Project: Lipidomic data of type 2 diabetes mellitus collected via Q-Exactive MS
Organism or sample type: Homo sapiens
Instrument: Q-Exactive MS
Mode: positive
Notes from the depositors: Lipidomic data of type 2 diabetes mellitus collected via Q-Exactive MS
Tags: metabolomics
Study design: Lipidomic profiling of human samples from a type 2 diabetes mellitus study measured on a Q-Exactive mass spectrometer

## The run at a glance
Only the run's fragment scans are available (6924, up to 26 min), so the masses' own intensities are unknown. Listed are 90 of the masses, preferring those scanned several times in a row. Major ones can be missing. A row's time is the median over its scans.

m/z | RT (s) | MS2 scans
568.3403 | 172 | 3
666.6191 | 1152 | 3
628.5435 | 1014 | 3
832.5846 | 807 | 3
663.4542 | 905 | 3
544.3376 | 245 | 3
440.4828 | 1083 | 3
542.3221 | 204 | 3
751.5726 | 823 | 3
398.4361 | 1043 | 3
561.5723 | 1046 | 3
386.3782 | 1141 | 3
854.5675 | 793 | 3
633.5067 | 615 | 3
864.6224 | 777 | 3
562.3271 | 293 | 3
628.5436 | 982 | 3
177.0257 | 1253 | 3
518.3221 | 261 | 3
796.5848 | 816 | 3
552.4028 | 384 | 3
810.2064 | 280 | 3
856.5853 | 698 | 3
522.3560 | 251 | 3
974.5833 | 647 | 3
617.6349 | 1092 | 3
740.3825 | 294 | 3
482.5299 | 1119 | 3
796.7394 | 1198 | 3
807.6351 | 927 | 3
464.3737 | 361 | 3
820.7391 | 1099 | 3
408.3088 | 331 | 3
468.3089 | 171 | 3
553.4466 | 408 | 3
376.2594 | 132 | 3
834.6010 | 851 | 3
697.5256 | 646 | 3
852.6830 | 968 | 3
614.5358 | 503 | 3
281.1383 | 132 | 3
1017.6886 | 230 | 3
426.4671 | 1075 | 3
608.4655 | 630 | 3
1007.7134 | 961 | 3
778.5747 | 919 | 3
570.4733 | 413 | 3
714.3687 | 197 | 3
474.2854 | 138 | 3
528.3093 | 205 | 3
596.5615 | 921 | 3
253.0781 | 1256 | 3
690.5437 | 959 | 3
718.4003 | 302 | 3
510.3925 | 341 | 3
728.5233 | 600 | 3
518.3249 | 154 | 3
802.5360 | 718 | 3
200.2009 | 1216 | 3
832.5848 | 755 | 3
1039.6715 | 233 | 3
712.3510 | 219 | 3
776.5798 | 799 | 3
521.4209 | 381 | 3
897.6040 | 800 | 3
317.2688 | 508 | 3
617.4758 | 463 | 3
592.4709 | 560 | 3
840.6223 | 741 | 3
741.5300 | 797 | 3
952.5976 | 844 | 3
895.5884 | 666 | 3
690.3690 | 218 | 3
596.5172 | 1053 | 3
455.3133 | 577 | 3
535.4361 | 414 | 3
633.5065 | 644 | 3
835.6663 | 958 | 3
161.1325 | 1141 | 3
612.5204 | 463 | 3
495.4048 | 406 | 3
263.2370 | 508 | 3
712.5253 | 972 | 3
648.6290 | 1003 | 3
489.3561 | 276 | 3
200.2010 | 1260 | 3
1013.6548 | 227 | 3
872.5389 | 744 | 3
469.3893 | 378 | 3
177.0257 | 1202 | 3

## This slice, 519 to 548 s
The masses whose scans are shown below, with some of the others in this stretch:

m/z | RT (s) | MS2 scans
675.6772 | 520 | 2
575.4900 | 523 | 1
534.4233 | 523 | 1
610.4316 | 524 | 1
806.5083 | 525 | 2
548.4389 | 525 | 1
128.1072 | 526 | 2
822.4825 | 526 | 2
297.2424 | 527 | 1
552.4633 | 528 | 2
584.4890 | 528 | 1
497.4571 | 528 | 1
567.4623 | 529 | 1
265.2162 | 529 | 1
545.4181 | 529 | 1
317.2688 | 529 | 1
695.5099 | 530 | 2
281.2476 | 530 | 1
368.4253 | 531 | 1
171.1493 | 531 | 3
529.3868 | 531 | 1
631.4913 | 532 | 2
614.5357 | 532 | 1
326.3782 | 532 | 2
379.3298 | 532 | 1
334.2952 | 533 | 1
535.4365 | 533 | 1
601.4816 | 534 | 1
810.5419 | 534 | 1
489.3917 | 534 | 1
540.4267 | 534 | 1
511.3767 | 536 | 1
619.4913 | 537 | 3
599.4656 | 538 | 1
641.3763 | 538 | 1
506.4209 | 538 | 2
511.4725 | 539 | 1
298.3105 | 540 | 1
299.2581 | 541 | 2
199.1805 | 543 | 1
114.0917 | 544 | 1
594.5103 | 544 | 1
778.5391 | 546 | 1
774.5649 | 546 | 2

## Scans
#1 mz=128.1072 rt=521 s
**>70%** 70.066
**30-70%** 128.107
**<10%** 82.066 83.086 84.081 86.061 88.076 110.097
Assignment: Composition C7H14NO+; not identified further. (p = 0.99).
Peak assignments:
m/z 128.107 C7H14NO+ precursor
m/z 88.076 C4H10NO+ (C3H4 lost)
m/z 84.081 C5H10N+ (C2H4O lost)
m/z 83.086 C6H11+ (CH3NO lost)
m/z 70.066 C4H8N+ (C3H6O lost)

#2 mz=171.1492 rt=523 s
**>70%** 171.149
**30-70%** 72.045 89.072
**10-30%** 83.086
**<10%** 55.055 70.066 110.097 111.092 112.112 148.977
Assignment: Likely formula C9H18N2O ([M+H]+, ion C9H19N2O+). (p = 0.92).
Peak assignments:
m/z 171.149 C9H19N2O+ precursor
m/z 112.112 C7H14N+ (C2H5NO lost)
m/z 111.092 C6H11N2+ (C3H8O lost)
m/z 110.097 C7H12N+ (C2H7NO lost)
m/z 89.072 C3H9N2O+ (C6H10 lost)
m/z 83.086 C6H11+ (C3H8N2O lost)
m/z 72.045 C3H6NO+ (C6H13N lost)
m/z 70.066 C4H8N+
m/z 55.055 C4H7+
Chance of each structure for C9H18N2O [M+H]+:
3-Cyclohexyl-1,1-dimethylurea, CN(C)C(=O)NC1CCCCC1 (0.28)
other (0.72)

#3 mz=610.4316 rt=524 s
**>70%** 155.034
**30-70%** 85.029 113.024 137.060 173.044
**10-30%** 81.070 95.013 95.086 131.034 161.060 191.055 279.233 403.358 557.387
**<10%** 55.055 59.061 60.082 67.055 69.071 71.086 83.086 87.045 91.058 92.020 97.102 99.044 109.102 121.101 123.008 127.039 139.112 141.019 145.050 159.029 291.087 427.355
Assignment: Likely formula C34H56O8 ([M+NH4]+, ion C34H60NO8+). (p = 0.97).
Peak assignments:
m/z 557.387 C34H53O6+ (2 H2O + NH3 lost)
m/z 403.358 C27H47O2+
m/z 279.233 C18H31O2+
m/z 191.055 C7H11O6+
m/z 173.044 C7H9O5+
m/z 161.060 C10H9O2+
m/z 159.029 C6H7O5+
m/z 155.034 C7H7O4+
m/z 137.060 C8H9O2+
m/z 131.034 C5H7O4+
m/z 127.039 C6H7O3+
m/z 121.101 C9H13+
m/z 113.024 C5H5O3+
m/z 109.102 C8H13+
m/z 97.102 C7H13+
m/z 95.086 C7H11+
m/z 95.013 C5H3O2+
m/z 85.029 C4H5O2+
m/z 81.070 C6H9+
m/z 69.071 C5H9+
m/z 67.055 C5H7+

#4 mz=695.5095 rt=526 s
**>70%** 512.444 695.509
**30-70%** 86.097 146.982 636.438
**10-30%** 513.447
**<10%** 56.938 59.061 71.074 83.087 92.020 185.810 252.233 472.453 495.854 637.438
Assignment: Likely formula C37H73N2O6P ([M+Na]+, ion C37H73N2NaO6P+). (p = 1.00).
Peak assignments:
m/z 695.509 C37H73N2NaO6P+ precursor
m/z 636.438 C34H64NNaO6P+ (C3H9N lost)
m/z 512.444 C32H59NNaO2+
m/z 472.453 C32H58NO+
m/z 146.982 C2H5NaO4P+
m/z 86.097 C5H12N+
m/z 59.061 C2H7N2+

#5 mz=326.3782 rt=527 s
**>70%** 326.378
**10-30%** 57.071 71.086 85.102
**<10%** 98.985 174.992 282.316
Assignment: Composition C22H48N+; not identified further. (p = 0.99). Class: Organonitrogen compounds.
Peak assignments:
m/z 326.378 C22H48N+ precursor
m/z 85.102 C6H13+
m/z 71.086 C5H11+
m/z 57.071 C4H9+

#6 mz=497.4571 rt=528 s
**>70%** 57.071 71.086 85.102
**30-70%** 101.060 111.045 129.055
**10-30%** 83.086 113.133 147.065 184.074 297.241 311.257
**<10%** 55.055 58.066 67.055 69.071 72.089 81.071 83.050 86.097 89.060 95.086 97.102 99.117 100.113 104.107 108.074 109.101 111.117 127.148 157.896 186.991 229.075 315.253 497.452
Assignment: Composition C31H61O4+; not identified further. (p = 0.99). Class: Fatty Acyls.
Peak assignments:
m/z 147.065 C6H11O4+
m/z 129.055 C6H9O3+
m/z 113.133 C8H17+
m/z 111.117 C8H15+
m/z 111.045 C6H7O2+
m/z 101.060 C5H9O2+
m/z 99.117 C7H15+
m/z 97.102 C7H13+
m/z 85.102 C6H13+
m/z 83.086 C6H11+
m/z 83.050 C5H7O+
m/z 81.071 C6H9+
m/z 71.086 C5H11+
m/z 69.071 C5H9+
m/z 67.055 C5H7+
m/z 57.071 C4H9+
m/z 55.055 C4H7+

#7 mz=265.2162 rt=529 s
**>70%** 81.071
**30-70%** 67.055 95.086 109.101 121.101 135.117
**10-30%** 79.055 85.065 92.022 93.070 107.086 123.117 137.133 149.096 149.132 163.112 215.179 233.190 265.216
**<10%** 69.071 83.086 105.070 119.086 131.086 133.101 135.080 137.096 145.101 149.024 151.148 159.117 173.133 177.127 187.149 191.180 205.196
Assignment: Composition C17H29O2+; not identified further. (p = 1.00).
Peak assignments:
m/z 265.216 C17H29O2+ precursor
m/z 233.190 C16H25O+ (CH4O lost)
m/z 215.179 C16H23+
m/z 191.180 C14H23+ (C3H6O2 lost)
m/z 177.127 C12H17O+ (C5H12O lost)
m/z 163.112 C11H15O+
m/z 149.096 C10H13O+
m/z 145.101 C11H13+
m/z 137.133 C10H17+
m/z 137.096 C9H13O+
m/z 135.117 C10H15+
m/z 133.101 C10H13+
m/z 131.086 C10H11+
m/z 123.117 C9H15+
m/z 121.101 C9H13+
m/z 109.101 C8H13+
m/z 107.086 C8H11+
m/z 105.070 C8H9+
m/z 95.086 C7H11+
m/z 93.070 C7H9+
m/z 85.065 C5H9O+
m/z 83.086 C6H11+
m/z 81.071 C6H9+
m/z 79.055 C6H7+
m/z 69.071 C5H9+
m/z 67.055 C5H7+

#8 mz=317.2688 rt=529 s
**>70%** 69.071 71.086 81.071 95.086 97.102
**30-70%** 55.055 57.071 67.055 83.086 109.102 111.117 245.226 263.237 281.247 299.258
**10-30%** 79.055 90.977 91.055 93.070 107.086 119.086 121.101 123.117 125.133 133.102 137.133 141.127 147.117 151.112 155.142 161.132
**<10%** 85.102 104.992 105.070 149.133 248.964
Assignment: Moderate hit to 9,10-Dihydroxystearic acid, CCCCCCCCC(O)C(O)CCCCCCCC(=O)O; C18H36O4 as [M+H]+. The formula is firmer than the structure. Shorthand FA 18:0;O2. Chain, branch and double-bond positions are not determined.
Peak assignments:
m/z 109.102 C8H13+
m/z 97.102 C7H13+
m/z 95.086 C7H11+
m/z 83.086 C6H11+
m/z 81.071 C6H9+
m/z 71.086 C5H11+
m/z 69.071 C5H9+
m/z 67.055 C5H7+
m/z 57.071 C4H9+
m/z 55.055 C4H7+

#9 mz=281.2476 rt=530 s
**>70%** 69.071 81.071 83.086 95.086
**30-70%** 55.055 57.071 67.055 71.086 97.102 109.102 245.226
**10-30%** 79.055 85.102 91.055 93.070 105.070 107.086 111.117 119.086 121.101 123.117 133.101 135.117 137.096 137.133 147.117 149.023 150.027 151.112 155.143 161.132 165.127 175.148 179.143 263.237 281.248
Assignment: Appears at about the same time as scan 8, and the two masses fit one molecule, C18H36O4, as [M+H]+ there and [M+H-2H2O]+ here. So this ion is probably C18H33O2+.
Peak assignments:
m/z 281.248 C18H33O2+ precursor
m/z 263.237 C18H31O+ (H2O lost)
m/z 245.226 C18H29+ (2 H2O lost)
m/z 179.143 C12H19O+
m/z 165.127 C11H17O+
m/z 155.143 C10H19O+
m/z 151.112 C10H15O+
m/z 147.117 C11H15+
m/z 137.133 C10H17+
m/z 137.096 C9H13O+
m/z 135.117 C10H15+
m/z 133.101 C10H13+
m/z 123.117 C9H15+
m/z 121.101 C9H13+
m/z 119.086 C9H11+
m/z 111.117 C8H15+
m/z 109.102 C8H13+
m/z 107.086 C8H11+
m/z 105.070 C8H9+
m/z 97.102 C7H13+
m/z 95.086 C7H11+
m/z 93.070 C7H9+
m/z 91.055 C7H7+
m/z 85.102 C6H13+
m/z 83.086 C6H11+
m/z 81.071 C6H9+
m/z 79.055 C6H7+
m/z 71.086 C5H11+
m/z 69.071 C5H9+
m/z 67.055 C5H7+
m/z 57.071 C4H9+
m/z 55.055 C4H7+

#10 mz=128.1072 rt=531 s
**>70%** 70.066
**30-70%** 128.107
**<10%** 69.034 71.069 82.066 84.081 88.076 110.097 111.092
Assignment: Composition C7H14NO+; not identified further. (p = 0.99).
Peak assignments:
m/z 128.107 C7H14NO+ precursor
m/z 84.081 C5H10N+ (C2H4O lost)
m/z 70.066 C4H8N+ (C3H6O lost)

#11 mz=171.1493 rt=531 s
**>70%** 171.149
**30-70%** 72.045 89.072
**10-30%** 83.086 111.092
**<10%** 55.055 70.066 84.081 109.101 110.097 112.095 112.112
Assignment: Likely formula C9H18N2O ([M+H]+, ion C9H19N2O+). (p = 0.92).
Peak assignments:
m/z 171.149 C9H19N2O+ precursor
m/z 111.092 C6H11N2+ (C3H8O lost)
m/z 89.072 C3H9N2O+ (C6H10 lost)
m/z 83.086 C6H11+ (C3H8N2O lost)
m/z 72.045 C3H6NO+ (C6H13N lost)
m/z 70.066 C4H8N+
m/z 55.055 C4H7+
Chance of each structure for C9H18N2O [M+H]+:
3-Cyclohexyl-1,1-dimethylurea, CN(C)C(=O)NC1CCCCC1 (0.28)
other (0.72)

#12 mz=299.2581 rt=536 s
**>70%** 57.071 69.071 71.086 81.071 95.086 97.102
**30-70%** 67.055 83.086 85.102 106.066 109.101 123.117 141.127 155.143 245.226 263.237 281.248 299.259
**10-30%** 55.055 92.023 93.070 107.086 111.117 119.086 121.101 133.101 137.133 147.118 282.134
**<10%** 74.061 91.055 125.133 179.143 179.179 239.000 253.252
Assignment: Composition C18H35O3+; not identified further. (p = 1.00). Class: Fatty Acyls.
Peak assignments:
m/z 299.259 C18H35O3+ precursor
m/z 281.248 C18H33O2+ (H2O lost)
m/z 179.179 C13H23+
m/z 155.143 C10H19O+
m/z 147.118 C11H15+
m/z 137.133 C10H17+
m/z 133.101 C10H13+
m/z 125.133 C9H17+
m/z 123.117 C9H15+
m/z 121.101 C9H13+
m/z 119.086 C9H11+
m/z 111.117 C8H15+
m/z 109.101 C8H13+
m/z 107.086 C8H11+
m/z 97.102 C7H13+
m/z 95.086 C7H11+
m/z 93.070 C7H9+
m/z 91.055 C7H7+
m/z 85.102 C6H13+
m/z 83.086 C6H11+
m/z 81.071 C6H9+
m/z 71.086 C5H11+
m/z 69.071 C5H9+
m/z 67.055 C5H7+
m/z 57.071 C4H9+
m/z 55.055 C4H7+

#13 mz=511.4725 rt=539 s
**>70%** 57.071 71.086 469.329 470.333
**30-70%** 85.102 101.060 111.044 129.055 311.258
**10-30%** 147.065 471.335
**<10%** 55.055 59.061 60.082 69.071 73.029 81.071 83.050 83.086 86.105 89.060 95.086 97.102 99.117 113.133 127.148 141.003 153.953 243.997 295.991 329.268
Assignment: Composition C32H63O4+; not identified further. (p = 0.99). Class: Fatty Acyls.
Peak assignments:
m/z 147.065 C6H11O4+
m/z 129.055 C6H9O3+
m/z 113.133 C8H17+
m/z 111.044 C6H7O2+
m/z 101.060 C5H9O2+
m/z 99.117 C7H15+
m/z 95.086 C7H11+
m/z 85.102 C6H13+
m/z 83.050 C5H7O+
m/z 81.071 C6H9+
m/z 73.029 C3H5O2+
m/z 71.086 C5H11+
m/z 69.071 C5H9+
m/z 57.071 C4H9+
m/z 55.055 C4H7+

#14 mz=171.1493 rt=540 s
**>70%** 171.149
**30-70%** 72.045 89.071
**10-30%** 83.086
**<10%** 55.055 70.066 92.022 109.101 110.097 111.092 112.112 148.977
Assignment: Likely formula C9H18N2O ([M+H]+, ion C9H19N2O+). (p = 0.92).
Peak assignments:
m/z 171.149 C9H19N2O+ precursor
m/z 112.112 C7H14N+ (C2H5NO lost)
m/z 111.092 C6H11N2+ (C3H8O lost)
m/z 89.071 C3H9N2O+ (C6H10 lost)
m/z 83.086 C6H11+ (C3H8N2O lost)
m/z 72.045 C3H6NO+ (C6H13N lost)
m/z 70.066 C4H8N+
m/z 55.055 C4H7+
Chance of each structure for C9H18N2O [M+H]+:
3-Cyclohexyl-1,1-dimethylurea, CN(C)C(=O)NC1CCCCC1 (0.28)
other (0.72)

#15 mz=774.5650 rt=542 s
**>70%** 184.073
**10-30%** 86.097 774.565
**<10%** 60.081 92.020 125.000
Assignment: Composition C42H81NO9P+; not identified further. (p = 0.95). Class: Glycerophospholipids.
Peak assignments:
m/z 774.565 C42H81NO9P+ precursor
m/z 184.073 C5H15NO4P+
m/z 125.000 C2H6O4P+
m/z 86.097 C5H12N+

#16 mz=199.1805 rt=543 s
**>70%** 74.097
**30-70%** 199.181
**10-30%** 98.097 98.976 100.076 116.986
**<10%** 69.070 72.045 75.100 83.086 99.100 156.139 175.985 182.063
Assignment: Likely formula C11H22N2O ([M+H]+, ion C11H23N2O+). (p = 0.97).
Peak assignments:
m/z 199.181 C11H23N2O+ precursor
m/z 100.076 C5H10NO+ (C6H13N lost)
m/z 98.097 C6H12N+
m/z 83.086 C6H11+
m/z 74.097 C4H12N+
m/z 72.045 C3H6NO+
Chance of each structure for C11H22N2O [M+H]+:
3-cyclohexyl-1,1-diethylurea, CCN(CC)C(=O)NC1CCCCC1 (0.14)
other (0.86)

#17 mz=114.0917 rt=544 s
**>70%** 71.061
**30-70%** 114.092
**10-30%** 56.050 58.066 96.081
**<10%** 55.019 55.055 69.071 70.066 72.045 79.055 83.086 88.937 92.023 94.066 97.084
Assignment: Likely formula C6H11NO ([M+H]+, ion C6H12NO+).

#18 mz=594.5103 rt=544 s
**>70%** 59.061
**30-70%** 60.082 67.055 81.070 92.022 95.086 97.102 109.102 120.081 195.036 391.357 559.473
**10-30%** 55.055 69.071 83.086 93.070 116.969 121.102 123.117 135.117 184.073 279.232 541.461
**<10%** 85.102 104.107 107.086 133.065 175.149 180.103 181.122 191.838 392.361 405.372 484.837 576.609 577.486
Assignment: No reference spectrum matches. Formula: undetermined. Small ions: 135.117 C10H15+, 123.117 C9H15+, 121.102 C9H13+, 120.081 C8H10N+, 109.102 C8H13+, 107.086 C8H11+, 104.107 C5H14NO+, 97.102 C7H13+, 95.086 C7H11+, 93.070 C7H9+, 83.086 C6H11+, 81.070 C6H9+, 69.071 C5H9+, 67.055 C5H7+. Commonly read as 120.081 (phenylalanine immonium), though other structures fit.

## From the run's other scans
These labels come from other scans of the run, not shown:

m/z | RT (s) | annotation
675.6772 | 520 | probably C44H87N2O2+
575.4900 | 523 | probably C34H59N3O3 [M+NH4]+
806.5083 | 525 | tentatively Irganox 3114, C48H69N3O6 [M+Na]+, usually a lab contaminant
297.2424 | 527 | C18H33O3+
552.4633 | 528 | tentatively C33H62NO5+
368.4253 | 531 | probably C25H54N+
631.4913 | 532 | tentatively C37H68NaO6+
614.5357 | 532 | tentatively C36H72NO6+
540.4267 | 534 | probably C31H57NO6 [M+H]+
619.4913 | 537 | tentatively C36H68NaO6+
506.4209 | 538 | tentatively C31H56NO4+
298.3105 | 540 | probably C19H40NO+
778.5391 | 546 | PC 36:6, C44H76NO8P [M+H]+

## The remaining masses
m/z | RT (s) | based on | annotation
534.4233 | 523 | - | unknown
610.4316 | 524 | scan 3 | probably C34H56O8 [M+NH4]+
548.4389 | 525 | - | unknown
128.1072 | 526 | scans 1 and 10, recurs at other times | C7H14NO+ (perhaps background, or a peak's tail)
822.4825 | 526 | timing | probably [M+K]+ of the molecule that gives 806.5083 (tentatively Irganox 3114), usually a lab contaminant
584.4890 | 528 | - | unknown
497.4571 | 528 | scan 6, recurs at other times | C31H61O4+ (perhaps background, or a peak's tail)
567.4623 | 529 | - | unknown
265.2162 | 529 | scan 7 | C17H29O2+
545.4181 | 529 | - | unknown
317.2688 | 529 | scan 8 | tentatively 9,10-Dihydroxystearic acid or an isomer, C18H36O4 [M+H]+
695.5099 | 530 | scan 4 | probably C37H73N2O6P [M+Na]+
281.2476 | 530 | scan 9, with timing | probably [M+H-2H2O]+ of the molecule that gives 317.2688 (tentatively 9,10-Dihydroxystearic acid or an isomer)
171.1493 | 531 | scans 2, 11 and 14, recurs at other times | probably C9H18N2O [M+H]+ (perhaps background, or a peak's tail)
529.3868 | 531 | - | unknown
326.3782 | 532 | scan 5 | C22H48N+
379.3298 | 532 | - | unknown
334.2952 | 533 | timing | probably [M+NH4]+ of the molecule that gives 317.2688 (tentatively 9,10-Dihydroxystearic acid or an isomer)
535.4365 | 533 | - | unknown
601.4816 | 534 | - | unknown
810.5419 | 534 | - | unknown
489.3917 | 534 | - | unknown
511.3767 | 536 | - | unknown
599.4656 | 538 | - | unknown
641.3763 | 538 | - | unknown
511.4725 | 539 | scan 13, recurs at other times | C32H63O4+ (perhaps background, or a peak's tail)
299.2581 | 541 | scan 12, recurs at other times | C18H35O3+ (perhaps background, or a peak's tail)
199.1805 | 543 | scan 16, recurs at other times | probably C11H22N2O [M+H]+ (perhaps background, or a peak's tail)
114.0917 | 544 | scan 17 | probably C6H11NO [M+H]+
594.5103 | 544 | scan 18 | unknown
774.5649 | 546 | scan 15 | C42H81NO9P+

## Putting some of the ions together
- At 525 s, 2 masses probably come from one molecule, tentatively Irganox 3114 (C48H69N3O6), usually a lab contaminant: 806.5083 [M+Na]+ and 822.4825 [M+K]+.
- At 529 s, 3 masses probably come from one molecule, tentatively 9,10-Dihydroxystearic acid or an isomer (C18H36O4): 317.2688 [M+H]+, 334.2952 [M+NH4]+ and 281.2476 [M+H-2H2O]+.